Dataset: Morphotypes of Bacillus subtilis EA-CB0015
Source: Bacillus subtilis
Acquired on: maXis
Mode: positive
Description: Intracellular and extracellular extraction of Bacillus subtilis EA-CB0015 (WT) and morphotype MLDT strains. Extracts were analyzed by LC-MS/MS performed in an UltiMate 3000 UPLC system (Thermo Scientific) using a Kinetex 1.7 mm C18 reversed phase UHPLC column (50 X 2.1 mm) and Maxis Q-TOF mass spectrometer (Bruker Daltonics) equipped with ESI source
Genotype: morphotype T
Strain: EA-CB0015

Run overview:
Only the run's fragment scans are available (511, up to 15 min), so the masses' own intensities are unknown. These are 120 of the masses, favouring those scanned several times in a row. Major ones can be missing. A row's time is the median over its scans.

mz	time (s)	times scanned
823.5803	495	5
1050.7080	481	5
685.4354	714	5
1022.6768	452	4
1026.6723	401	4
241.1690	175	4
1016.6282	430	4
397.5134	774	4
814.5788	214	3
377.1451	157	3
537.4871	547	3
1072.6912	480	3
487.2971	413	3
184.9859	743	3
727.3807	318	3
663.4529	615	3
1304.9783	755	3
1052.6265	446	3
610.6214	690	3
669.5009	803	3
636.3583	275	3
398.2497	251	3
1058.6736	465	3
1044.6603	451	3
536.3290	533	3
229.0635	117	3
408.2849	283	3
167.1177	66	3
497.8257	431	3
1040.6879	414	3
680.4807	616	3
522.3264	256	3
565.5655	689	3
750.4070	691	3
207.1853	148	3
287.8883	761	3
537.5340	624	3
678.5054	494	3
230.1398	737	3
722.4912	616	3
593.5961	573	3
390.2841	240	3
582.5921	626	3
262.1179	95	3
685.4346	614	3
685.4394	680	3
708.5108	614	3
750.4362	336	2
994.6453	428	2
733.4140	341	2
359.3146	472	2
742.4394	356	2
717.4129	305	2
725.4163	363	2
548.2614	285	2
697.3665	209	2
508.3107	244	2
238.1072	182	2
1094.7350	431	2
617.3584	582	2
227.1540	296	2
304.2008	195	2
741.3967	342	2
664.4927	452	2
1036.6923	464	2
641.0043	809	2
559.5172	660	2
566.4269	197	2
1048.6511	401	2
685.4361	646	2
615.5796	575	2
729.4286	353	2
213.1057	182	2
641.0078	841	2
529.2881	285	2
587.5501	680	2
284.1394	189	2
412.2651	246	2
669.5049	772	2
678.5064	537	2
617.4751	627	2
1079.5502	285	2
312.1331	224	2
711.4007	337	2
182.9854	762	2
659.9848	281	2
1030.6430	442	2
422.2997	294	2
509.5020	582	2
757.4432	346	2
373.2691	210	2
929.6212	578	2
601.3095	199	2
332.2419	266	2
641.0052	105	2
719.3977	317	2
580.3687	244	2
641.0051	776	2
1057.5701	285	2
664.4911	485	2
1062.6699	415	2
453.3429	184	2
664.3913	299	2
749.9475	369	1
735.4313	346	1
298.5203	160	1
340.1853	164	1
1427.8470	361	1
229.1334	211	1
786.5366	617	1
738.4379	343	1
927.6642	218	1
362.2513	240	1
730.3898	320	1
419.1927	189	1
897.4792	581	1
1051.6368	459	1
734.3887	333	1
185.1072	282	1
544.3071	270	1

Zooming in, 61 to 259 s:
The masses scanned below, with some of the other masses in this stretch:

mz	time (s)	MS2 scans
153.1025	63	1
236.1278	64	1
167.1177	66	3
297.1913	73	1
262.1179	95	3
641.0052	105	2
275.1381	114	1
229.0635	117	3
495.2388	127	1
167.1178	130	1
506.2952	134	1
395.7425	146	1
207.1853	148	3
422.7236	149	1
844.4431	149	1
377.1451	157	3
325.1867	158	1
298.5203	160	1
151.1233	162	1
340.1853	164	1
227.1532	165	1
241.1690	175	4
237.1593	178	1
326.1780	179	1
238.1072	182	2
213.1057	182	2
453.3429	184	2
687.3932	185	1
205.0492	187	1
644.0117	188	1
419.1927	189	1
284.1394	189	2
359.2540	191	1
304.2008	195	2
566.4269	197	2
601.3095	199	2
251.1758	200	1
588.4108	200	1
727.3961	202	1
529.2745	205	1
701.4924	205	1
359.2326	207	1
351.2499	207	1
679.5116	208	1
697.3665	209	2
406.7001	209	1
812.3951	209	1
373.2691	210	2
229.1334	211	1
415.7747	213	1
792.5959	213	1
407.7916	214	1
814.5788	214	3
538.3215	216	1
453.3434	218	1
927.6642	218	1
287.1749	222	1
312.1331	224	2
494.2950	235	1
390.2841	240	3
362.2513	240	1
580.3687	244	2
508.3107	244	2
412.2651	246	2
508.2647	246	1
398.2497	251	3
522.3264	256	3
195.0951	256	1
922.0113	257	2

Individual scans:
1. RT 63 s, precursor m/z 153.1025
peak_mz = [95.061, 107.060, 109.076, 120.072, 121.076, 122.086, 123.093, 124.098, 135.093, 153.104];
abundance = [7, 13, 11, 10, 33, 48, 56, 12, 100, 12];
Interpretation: Ion C8H13N2O+, likely [M+H]+ of C8H12N2O; structure open. (p = 0.94).
Peak formulas, by exact mass:
95.061 C5H7N2+ (loss of C3H6O)
107.060 C6H7N2+ (loss of C2H6O)
109.076 C6H9N2+ (loss of C2H4O)
121.076 C7H9N2+ (loss of CH4O)
123.093 C7H11N2+ (loss of CH2O)
135.093 C8H11N2+ (loss of H2O)
153.104 C8H13N2O+ (precursor)

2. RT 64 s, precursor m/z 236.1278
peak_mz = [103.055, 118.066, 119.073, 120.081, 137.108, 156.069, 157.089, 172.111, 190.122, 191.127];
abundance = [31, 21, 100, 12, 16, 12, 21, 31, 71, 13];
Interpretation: Ion C13H18NO3+, likely [M+H]+ of C13H17NO3; structure open. (p = 0.85).
Peak formulas, by exact mass:
103.055 C8H7+
118.066 C8H8N+
120.081 C8H10N+
190.122 C12H16NO+ (loss of CH2O2)

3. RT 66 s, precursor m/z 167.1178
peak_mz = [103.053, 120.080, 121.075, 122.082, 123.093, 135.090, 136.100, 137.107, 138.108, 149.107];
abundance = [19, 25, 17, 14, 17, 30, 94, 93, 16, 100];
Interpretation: Ion C9H15N2O+, likely [M+H]+ of C9H14N2O; structure open. (p = 0.96). Class: Diazines.
Peak formulas, by exact mass:
103.053 C8H7+
120.080 C8H10N+ (loss of CH5NO)
123.093 C7H11N2+ (loss of C2H4O)
137.107 C8H13N2+ (loss of CH2O)
149.107 C9H13N2+ (loss of H2O)
Structure candidates for C9H14N2O [M+H]+, most likely first:
2-(3,5,6-trimethylpyrazin-2-yl)ethanol, Cc1nc(C)c(CCO)nc1C: 0.18
not listed: 0.82

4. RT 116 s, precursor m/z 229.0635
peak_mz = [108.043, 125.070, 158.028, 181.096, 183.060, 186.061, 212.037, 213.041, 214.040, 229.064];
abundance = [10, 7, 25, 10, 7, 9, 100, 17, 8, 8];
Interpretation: Ion C9H13N2O3S+, likely [M+H]+ of C9H12N2O3S; structure open. (p = 0.90).
Peak formulas, by exact mass:
108.043 C6H6NO+
158.028 C6H8NO2S+ (loss of C3H5NO)
181.096 C9H13N2O2+ (loss of OS)
183.060 C8H11N2OS+ (loss of CH2O2)
186.061 C8H12NO2S+ (loss of HNCO)
212.037 C9H10NO3S+ (loss of NH3)
229.064 C9H13N2O3S+ (precursor)

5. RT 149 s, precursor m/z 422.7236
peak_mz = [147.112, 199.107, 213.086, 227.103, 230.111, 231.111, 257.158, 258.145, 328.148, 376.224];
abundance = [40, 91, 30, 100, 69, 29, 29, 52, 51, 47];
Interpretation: Small ions: 147.112 C6H15N2O2+. No formula scored well. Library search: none.

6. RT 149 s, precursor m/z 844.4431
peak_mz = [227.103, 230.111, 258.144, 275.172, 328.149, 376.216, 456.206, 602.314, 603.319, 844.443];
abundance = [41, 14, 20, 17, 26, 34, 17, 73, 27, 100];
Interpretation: Ion formula probably C36H62N9O14+. (p = 0.68)

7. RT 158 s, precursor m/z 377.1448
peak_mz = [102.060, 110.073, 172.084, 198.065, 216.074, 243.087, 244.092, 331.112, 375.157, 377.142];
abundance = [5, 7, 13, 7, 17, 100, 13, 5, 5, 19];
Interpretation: [M+H]+ of C17H20N4O6, probably Riboflavin, Cc1cc2nc3c(=O)[nH]c(=O)nc-3n(CC(O)C(O)C(O)CO)c2cc1C. A better scan would help confirm this. (p = 0.71).
Structure candidates for C17H20N4O6 [M+H]+, most likely first:
Riboflavin, Cc1cc2nc3c(=O)[nH]c(=O)nc-3n(CC(O)C(O)C(O)CO)c2cc1C: 0.71
Cc1cc2nc3[nH]c(=O)n(CC(O)C(O)C(O)CO)c(=O)c3nc2cc1C: 0.07
Cc1ccc2c(nc3c(=O)[nH]c(=O)nc-3n2CC(O)C(O)C(O)CO)c1C: 0.04
Cc1cccc2c1nc1c(=O)n(C)c(=O)nc-1n2CC(O)C(O)C(O)CO: 0.03
not listed: 0.15

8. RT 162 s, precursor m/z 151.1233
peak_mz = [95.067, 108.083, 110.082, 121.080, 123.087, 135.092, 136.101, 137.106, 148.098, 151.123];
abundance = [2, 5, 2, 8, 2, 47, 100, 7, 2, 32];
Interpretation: Ion C9H15N2+, likely [M+H]+ of C9H14N2; structure open. (p = 0.99). Class: Diazines.
Peak formulas, by exact mass:
135.092 C8H11N2+ (loss of CH4)
151.123 C9H15N2+ (precursor)
Structure candidates for C9H14N2 [M+H]+, most likely first:
2-ethyl-3,5,6-trimethylpyrazine, CCc1nc(C)c(C)nc1C: 0.15
3,5-diethyl-2-methylpyrazine, CCc1cnc(C)c(CC)n1: 0.07
Diethylmethyl pyrazine, CCc1ncc(C)nc1CC: 0.06
2,5-diethyl-3-methylpyrazine, CCc1cnc(CC)c(C)n1: 0.04
not listed: 0.68

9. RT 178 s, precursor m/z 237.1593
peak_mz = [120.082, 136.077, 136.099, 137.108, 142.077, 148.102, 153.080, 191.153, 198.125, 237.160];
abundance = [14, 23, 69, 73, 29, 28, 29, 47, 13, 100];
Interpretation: Ion C13H21N2O2+, likely [M+H]+ of C13H20N2O2; structure open. (p = 0.96). Class: Carboxylic acids and derivatives.
Peak formulas, by exact mass:
120.082 C8H10N+
136.077 C8H10NO+
137.108 C8H13N2+
237.160 C13H21N2O2+ (precursor)

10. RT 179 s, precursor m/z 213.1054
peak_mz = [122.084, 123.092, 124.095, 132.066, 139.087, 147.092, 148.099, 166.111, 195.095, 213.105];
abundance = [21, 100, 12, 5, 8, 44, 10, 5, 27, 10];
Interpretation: Ion C10H17N2OS+, likely [M+H]+ of C10H16N2OS; structure open. (p = 0.97). Class: Diazines.
Peak formulas, by exact mass:
123.092 C7H11N2+ (loss of C3H6OS)
139.087 C7H11N2O+ (loss of C3H6S)
147.092 C9H11N2+
195.095 C10H15N2S+ (loss of H2O)
213.105 C10H17N2OS+ (precursor)

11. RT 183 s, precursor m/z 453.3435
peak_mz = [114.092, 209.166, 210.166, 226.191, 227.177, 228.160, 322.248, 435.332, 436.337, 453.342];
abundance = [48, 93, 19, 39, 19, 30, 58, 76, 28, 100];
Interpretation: The ion is C24H45N4O4+. (p = 0.99). Class: Lactams.
Peak formulas, by exact mass:
114.092 C6H12NO+
209.166 C12H21N2O+
226.191 C12H24N3O+
227.177 C12H23N2O2+
228.160 C12H22NO3+
322.248 C18H32N3O2+
435.332 C24H43N4O3+ (loss of H2O)
453.342 C24H45N4O4+ (precursor)

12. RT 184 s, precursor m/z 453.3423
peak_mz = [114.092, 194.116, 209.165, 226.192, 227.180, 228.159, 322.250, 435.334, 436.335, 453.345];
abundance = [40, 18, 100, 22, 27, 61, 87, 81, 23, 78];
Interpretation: The ion is C24H45N4O4+. (p = 0.99). Class: Lactams.
Peak formulas, by exact mass:
114.092 C6H12NO+
209.165 C12H21N2O+
226.192 C12H24N3O+
227.180 C17H23+
322.250 C18H32N3O2+
435.334 C24H43N4O3+ (loss of H2O)
453.345 C24H45N4O4+ (precursor)

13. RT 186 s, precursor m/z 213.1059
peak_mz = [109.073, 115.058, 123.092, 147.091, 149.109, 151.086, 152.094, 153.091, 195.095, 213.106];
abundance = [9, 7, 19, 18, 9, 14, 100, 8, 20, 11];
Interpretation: Ion C10H17N2OS+, likely [M+H]+ of C10H16N2OS; structure open. (p = 0.93). Class: Diazines.
Peak formulas, by exact mass:
115.058 C6H11S+ (loss of C4H6N2O)
123.092 C7H11N2+ (loss of C3H6OS)
147.091 C9H11N2+
149.109 C9H13N2+ (loss of CH4OS)
151.086 C8H11N2O+ (loss of C2H6S)
195.095 C10H15N2S+ (loss of H2O)
213.106 C10H17N2OS+ (precursor)

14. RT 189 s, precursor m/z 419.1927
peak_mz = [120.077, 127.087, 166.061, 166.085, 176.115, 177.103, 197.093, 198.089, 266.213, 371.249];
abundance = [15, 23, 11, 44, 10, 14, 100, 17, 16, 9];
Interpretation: Formula candidates: C20H27N4O6+ 0.12. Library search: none.

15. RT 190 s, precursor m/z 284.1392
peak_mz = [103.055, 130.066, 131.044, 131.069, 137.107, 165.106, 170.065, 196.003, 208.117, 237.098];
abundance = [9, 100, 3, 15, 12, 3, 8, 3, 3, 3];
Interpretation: Ion C16H18N3O2+, likely [M+H]+ of C16H17N3O2; structure open. (p = 1.00). Class: Indoles and derivatives.
Peak formulas, by exact mass:
103.055 C8H7+
130.066 C9H8N+
137.107 C8H13N2+
Structure candidates for C16H17N3O2 [M+H]+, most likely first:
cyclo(L-Trp-L-Pro), O=C1NC(Cc2c[nH]c3ccccc23)C(=O)N2CCCC12: 0.07
CC=C1NC(=O)C(Cc2c[nH]c3ccccc23)N(C)C1=O: 0.03
not listed: 0.90

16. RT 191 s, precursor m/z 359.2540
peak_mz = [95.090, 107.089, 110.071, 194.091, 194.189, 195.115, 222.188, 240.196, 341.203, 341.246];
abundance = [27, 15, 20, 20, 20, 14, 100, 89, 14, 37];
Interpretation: Losses from the precursor: H2O to 341.246. Formula candidates: C18H35N2O5+ 0.83. Top candidate: [M+H]+ of C18H34N2O5. Assuming C18H35N2O5+: assigned ions: 341.246 C18H33N2O4+, 240.196 C14H26NO2+, 222.188 C14H24NO+, 195.115 C10H15N2O2+. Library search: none.

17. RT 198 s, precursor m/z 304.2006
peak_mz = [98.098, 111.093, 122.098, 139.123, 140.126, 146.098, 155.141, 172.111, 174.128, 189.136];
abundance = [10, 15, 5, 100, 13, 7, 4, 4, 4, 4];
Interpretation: Ion C17H26N3O2+, likely [M+H]+ of C17H25N3O2; structure open. (p = 0.82).
Peak formulas, by exact mass:
98.098 C6H12N+
111.093 C6H11N2+
122.098 C8H12N+
139.123 C8H15N2+
146.098 C10H12N+
172.111 C12H14N+
174.128 C12H16N+

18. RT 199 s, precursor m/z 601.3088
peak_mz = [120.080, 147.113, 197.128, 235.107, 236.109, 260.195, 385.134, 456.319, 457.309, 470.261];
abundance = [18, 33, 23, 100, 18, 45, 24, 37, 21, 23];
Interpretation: No formula scored well. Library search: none.

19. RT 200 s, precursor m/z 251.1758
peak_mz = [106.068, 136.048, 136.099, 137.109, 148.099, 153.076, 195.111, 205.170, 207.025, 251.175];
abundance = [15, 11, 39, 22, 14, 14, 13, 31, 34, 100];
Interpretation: Ion formula probably C14H23N2O2+. A better scan would help confirm this.

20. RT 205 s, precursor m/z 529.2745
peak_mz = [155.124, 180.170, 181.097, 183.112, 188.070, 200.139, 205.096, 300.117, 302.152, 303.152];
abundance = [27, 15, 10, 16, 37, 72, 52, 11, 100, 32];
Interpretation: Ion C26H37N6O6+, likely [M+H]+ of C26H36N6O6; structure open. A better scan would help confirm this. (p = 0.92).
Peak formulas, by exact mass:
181.097 C9H13N2O2+
183.112 C9H15N2O2+
188.070 C11H10NO2+
200.139 C9H18N3O2+
302.152 C16H20N3O3+
Structure candidates for C26H36N6O6 [M+H]+, most likely first:
CCC(C)C(NC(=O)C(N)CC(N)=O)C(=O)N1CCCC1C(=O)NC(Cc1c[nH]c2ccccc12)C(=O)O (in silico): 0.12
CC(C)CC(NC(=O)C(N)CC(N)=O)C(=O)N1CCCC1C(=O)NC(Cc1c[nH]c2ccccc12)C(=O)O (in silico): 0.04
not listed: 0.84

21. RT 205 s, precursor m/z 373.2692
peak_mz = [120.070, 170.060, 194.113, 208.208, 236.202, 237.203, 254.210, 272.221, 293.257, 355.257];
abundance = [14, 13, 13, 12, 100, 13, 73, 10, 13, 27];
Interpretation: Ion formula probably C19H37N2O5+. (p = 0.58).
Peak formulas, by exact mass:
170.060 C11H8NO+
208.208 C14H26N+
236.202 C15H26NO+
254.210 C15H28NO2+
272.221 C15H30NO3+
293.257 C18H33N2O+ (loss of CH4O4)
355.257 C19H35N2O4+ (loss of H2O)

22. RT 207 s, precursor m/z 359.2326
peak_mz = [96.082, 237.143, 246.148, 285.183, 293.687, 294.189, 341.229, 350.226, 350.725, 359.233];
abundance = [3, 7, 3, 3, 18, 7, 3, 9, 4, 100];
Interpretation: Small ions: 96.082 C6H10N+. No formula scored well. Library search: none.

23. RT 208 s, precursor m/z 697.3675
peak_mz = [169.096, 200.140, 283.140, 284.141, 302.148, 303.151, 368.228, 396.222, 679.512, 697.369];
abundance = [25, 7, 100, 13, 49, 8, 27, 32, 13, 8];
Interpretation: Ion C34H49N8O8+, likely [M+H]+ of C34H48N8O8; structure open. (p = 0.96). Class: Polypeptides.
Peak formulas, by exact mass:
200.140 C9H18N3O2+
302.148 C11H20N5O5+
697.369 C34H49N8O8+ (precursor)
Structure candidates for C34H48N8O8 [M+H]+, most likely first:
CCC(C)C(NC(=O)C(CC(N)=O)NC(=O)C(C)NC(=O)C1CCCN1)C(=O)N1CCCC1C(=O)NC(Cc1c[nH]c2ccccc12)C(=O)O (in silico): 0.17
not listed: 0.83

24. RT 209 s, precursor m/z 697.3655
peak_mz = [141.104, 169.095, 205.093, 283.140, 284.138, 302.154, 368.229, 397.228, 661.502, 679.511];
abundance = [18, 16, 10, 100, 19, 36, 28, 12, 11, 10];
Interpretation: Ion C34H49N8O8+, likely [M+H]+ of C34H48N8O8; structure open. (p = 0.92). Class: Polypeptides. A better scan would help confirm this.
Peak formulas, by exact mass:
205.093 C6H13N4O4+
302.154 C21H20NO+
Structure candidates for C34H48N8O8 [M+H]+, most likely first:
CCC(C)C(NC(=O)C(CC(N)=O)NC(=O)C(C)NC(=O)C1CCCN1)C(=O)N1CCCC1C(=O)NC(Cc1c[nH]c2ccccc12)C(=O)O (in silico): 0.15
not listed: 0.85

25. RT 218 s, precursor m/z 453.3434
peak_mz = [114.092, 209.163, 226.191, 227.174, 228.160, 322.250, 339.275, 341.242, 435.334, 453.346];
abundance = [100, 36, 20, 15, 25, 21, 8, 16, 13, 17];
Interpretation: The ion is C24H45N4O4+. (p = 0.99). Class: Lactams.
Peak formulas, by exact mass:
114.092 C6H12NO+
209.163 C7H21N4O3+
226.191 C12H24N3O+
227.174 C12H23N2O2+
228.160 C12H22NO3+
322.250 C18H32N3O2+
339.275 C18H35N4O2+
341.242 C18H33N2O4+
435.334 C24H43N4O3+ (loss of H2O)
453.346 C24H45N4O4+ (precursor)

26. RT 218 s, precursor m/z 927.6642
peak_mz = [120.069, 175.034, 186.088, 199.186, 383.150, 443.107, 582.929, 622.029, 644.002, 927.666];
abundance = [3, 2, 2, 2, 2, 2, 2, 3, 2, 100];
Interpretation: [2M+Na]+ of C24H44N4O4, probably O=C1CCCCCNC(=O)CCCCCNC(=O)CCCCCNC(=O)CCCCCN1. (p = 0.73) Class: Lactams. This ion alone may not settle the call.

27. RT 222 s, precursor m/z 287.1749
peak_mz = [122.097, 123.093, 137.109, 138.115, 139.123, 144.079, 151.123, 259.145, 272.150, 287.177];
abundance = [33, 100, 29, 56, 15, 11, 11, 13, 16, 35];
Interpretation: Ion C17H23N2O2+, likely [M+H]+ of C17H22N2O2; structure open. (p = 0.81).
Peak formulas, by exact mass:
122.097 C8H12N+
123.093 C7H11N2+
137.109 C8H13N2+
139.123 C8H15N2+
151.123 C9H15N2+
259.145 C15H19N2O2+ (loss of C2H4)
287.177 C17H23N2O2+ (precursor)

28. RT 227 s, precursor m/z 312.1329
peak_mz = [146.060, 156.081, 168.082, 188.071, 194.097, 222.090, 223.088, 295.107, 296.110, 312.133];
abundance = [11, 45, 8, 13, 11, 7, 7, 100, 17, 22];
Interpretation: The ion is C17H18N3O3+. (p = 0.99).
Peak formulas, by exact mass:
146.060 C9H8NO+
156.081 C11H10N+
168.082 C12H10N+
188.071 C11H10NO2+
194.097 C14H12N+
222.090 C15H12NO+ (loss of C2H6N2O2)
223.088 C14H11N2O+ (loss of C3H7NO2)
295.107 C17H15N2O3+ (loss of NH3)
312.133 C17H18N3O3+ (precursor)

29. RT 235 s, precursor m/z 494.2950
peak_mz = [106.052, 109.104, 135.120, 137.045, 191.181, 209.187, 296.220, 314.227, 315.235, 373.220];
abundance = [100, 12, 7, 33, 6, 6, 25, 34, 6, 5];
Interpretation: Ion formula probably C23H44NO10+. A better scan would help confirm this. (p = 0.82).
Peak formulas, by exact mass:
106.052 C3H8NO3+
137.045 C4H9O5+
191.181 C14H23+
315.235 C21H31O2+
373.220 C19H33O7+

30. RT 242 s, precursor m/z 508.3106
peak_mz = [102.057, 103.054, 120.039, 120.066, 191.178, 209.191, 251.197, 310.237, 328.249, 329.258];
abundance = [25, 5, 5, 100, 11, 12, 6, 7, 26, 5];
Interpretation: Ion C24H46NO10+, likely [M+H]+ of C24H45NO10; structure open. (p = 0.91). Class: Fatty Acyls.
Peak formulas, by exact mass:
102.057 C4H8NO2+
103.054 C8H7+
120.066 C4H10NO3+
191.178 C14H23+
209.191 C14H25O+
310.237 C18H32NO3+
328.249 C18H34NO4+

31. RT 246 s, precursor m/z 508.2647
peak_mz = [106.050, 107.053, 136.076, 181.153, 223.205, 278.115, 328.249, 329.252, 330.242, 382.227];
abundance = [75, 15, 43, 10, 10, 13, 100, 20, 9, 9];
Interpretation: Small ions: 106.050 C3H8NO3+. No formula scored well. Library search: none.

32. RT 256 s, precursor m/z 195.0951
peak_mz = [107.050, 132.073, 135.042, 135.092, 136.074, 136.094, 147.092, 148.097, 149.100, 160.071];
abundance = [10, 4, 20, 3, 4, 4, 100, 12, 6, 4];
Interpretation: Losses from the precursor: CH4S to 147.092. Formula candidates: C10H15N2S+ 0.41. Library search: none.

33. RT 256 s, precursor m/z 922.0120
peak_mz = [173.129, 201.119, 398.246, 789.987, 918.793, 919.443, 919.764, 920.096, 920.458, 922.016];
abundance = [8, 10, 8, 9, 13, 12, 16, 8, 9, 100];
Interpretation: No formula scored well. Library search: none.

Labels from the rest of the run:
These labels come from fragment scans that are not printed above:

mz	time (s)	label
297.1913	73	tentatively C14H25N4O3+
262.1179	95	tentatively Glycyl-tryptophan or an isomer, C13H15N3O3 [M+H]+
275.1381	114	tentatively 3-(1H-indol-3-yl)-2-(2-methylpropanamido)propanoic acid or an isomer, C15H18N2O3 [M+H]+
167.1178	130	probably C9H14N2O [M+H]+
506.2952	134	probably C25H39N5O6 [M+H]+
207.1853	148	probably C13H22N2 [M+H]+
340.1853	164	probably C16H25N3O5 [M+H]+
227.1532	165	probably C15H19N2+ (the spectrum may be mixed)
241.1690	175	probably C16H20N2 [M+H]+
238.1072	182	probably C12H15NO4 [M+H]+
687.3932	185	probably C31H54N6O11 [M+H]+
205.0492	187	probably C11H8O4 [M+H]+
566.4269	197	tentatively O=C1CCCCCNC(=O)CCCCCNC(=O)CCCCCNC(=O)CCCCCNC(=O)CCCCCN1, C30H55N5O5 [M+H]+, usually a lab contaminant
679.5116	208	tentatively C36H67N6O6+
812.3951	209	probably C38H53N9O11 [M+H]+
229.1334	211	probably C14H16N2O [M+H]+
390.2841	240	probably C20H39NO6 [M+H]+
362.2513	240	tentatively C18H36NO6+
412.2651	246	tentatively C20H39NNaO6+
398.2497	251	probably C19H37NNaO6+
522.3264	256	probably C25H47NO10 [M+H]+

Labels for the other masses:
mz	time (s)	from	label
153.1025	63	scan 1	probably C8H12N2O [M+H]+
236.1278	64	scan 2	probably C13H17NO3 [M+H]+
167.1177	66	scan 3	probably C9H14N2O [M+H]+
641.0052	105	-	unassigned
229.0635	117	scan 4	probably C9H12N2O3S [M+H]+
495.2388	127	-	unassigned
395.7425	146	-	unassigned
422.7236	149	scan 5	unassigned
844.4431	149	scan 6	tentatively C36H62N9O14+
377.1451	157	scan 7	likely Riboflavin, C17H20N4O6 [M+H]+
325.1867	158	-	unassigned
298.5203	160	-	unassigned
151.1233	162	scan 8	probably C9H14N2 [M+H]+
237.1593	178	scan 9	probably C13H20N2O2 [M+H]+
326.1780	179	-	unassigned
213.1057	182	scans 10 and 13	probably C10H16N2OS [M+H]+
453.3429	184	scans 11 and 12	C24H45N4O4+
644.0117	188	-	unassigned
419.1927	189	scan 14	unassigned
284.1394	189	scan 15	probably C16H17N3O2 [M+H]+
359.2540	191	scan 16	unassigned
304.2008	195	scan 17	probably C17H25N3O2 [M+H]+
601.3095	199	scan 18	unassigned
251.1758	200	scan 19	tentatively C14H23N2O2+
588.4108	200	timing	probably [M+Na]+ of the molecule that gives 566.4269 (C30H55N5O5), usually a lab contaminant
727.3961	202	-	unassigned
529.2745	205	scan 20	probably C26H36N6O6 [M+H]+
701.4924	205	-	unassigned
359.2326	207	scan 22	unassigned
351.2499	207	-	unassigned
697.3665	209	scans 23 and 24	probably C34H48N8O8 [M+H]+
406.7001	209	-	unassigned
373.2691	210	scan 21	tentatively C19H37N2O5+
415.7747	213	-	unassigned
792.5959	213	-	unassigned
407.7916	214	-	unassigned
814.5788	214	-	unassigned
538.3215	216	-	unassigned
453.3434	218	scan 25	C24H45N4O4+
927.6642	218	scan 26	likely O=C1CCCCCNC(=O)CCCCCNC(=O)CCCCCNC(=O)CCCCCN1, C24H44N4O4 [2M+Na]+, usually a lab contaminant
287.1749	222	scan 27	probably C17H22N2O2 [M+H]+
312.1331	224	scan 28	C17H18N3O3+
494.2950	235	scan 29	tentatively C23H44NO10+
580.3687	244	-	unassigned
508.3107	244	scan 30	probably C24H45NO10 [M+H]+
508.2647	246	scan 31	unassigned
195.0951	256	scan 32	unassigned
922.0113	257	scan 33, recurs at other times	unassigned (perhaps background, or a peak's tail)

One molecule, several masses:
- At 197 s, 2 masses probably come from one molecule, tentatively O=C1CCCCCNC(=O)CCCCCNC(=O)CCCCCNC(=O)CCCCCNC(=O)CCCCCN1 (C30H55N5O5), usually a lab contaminant: 566.4269 [M+H]+ and 588.4108 [M+Na]+.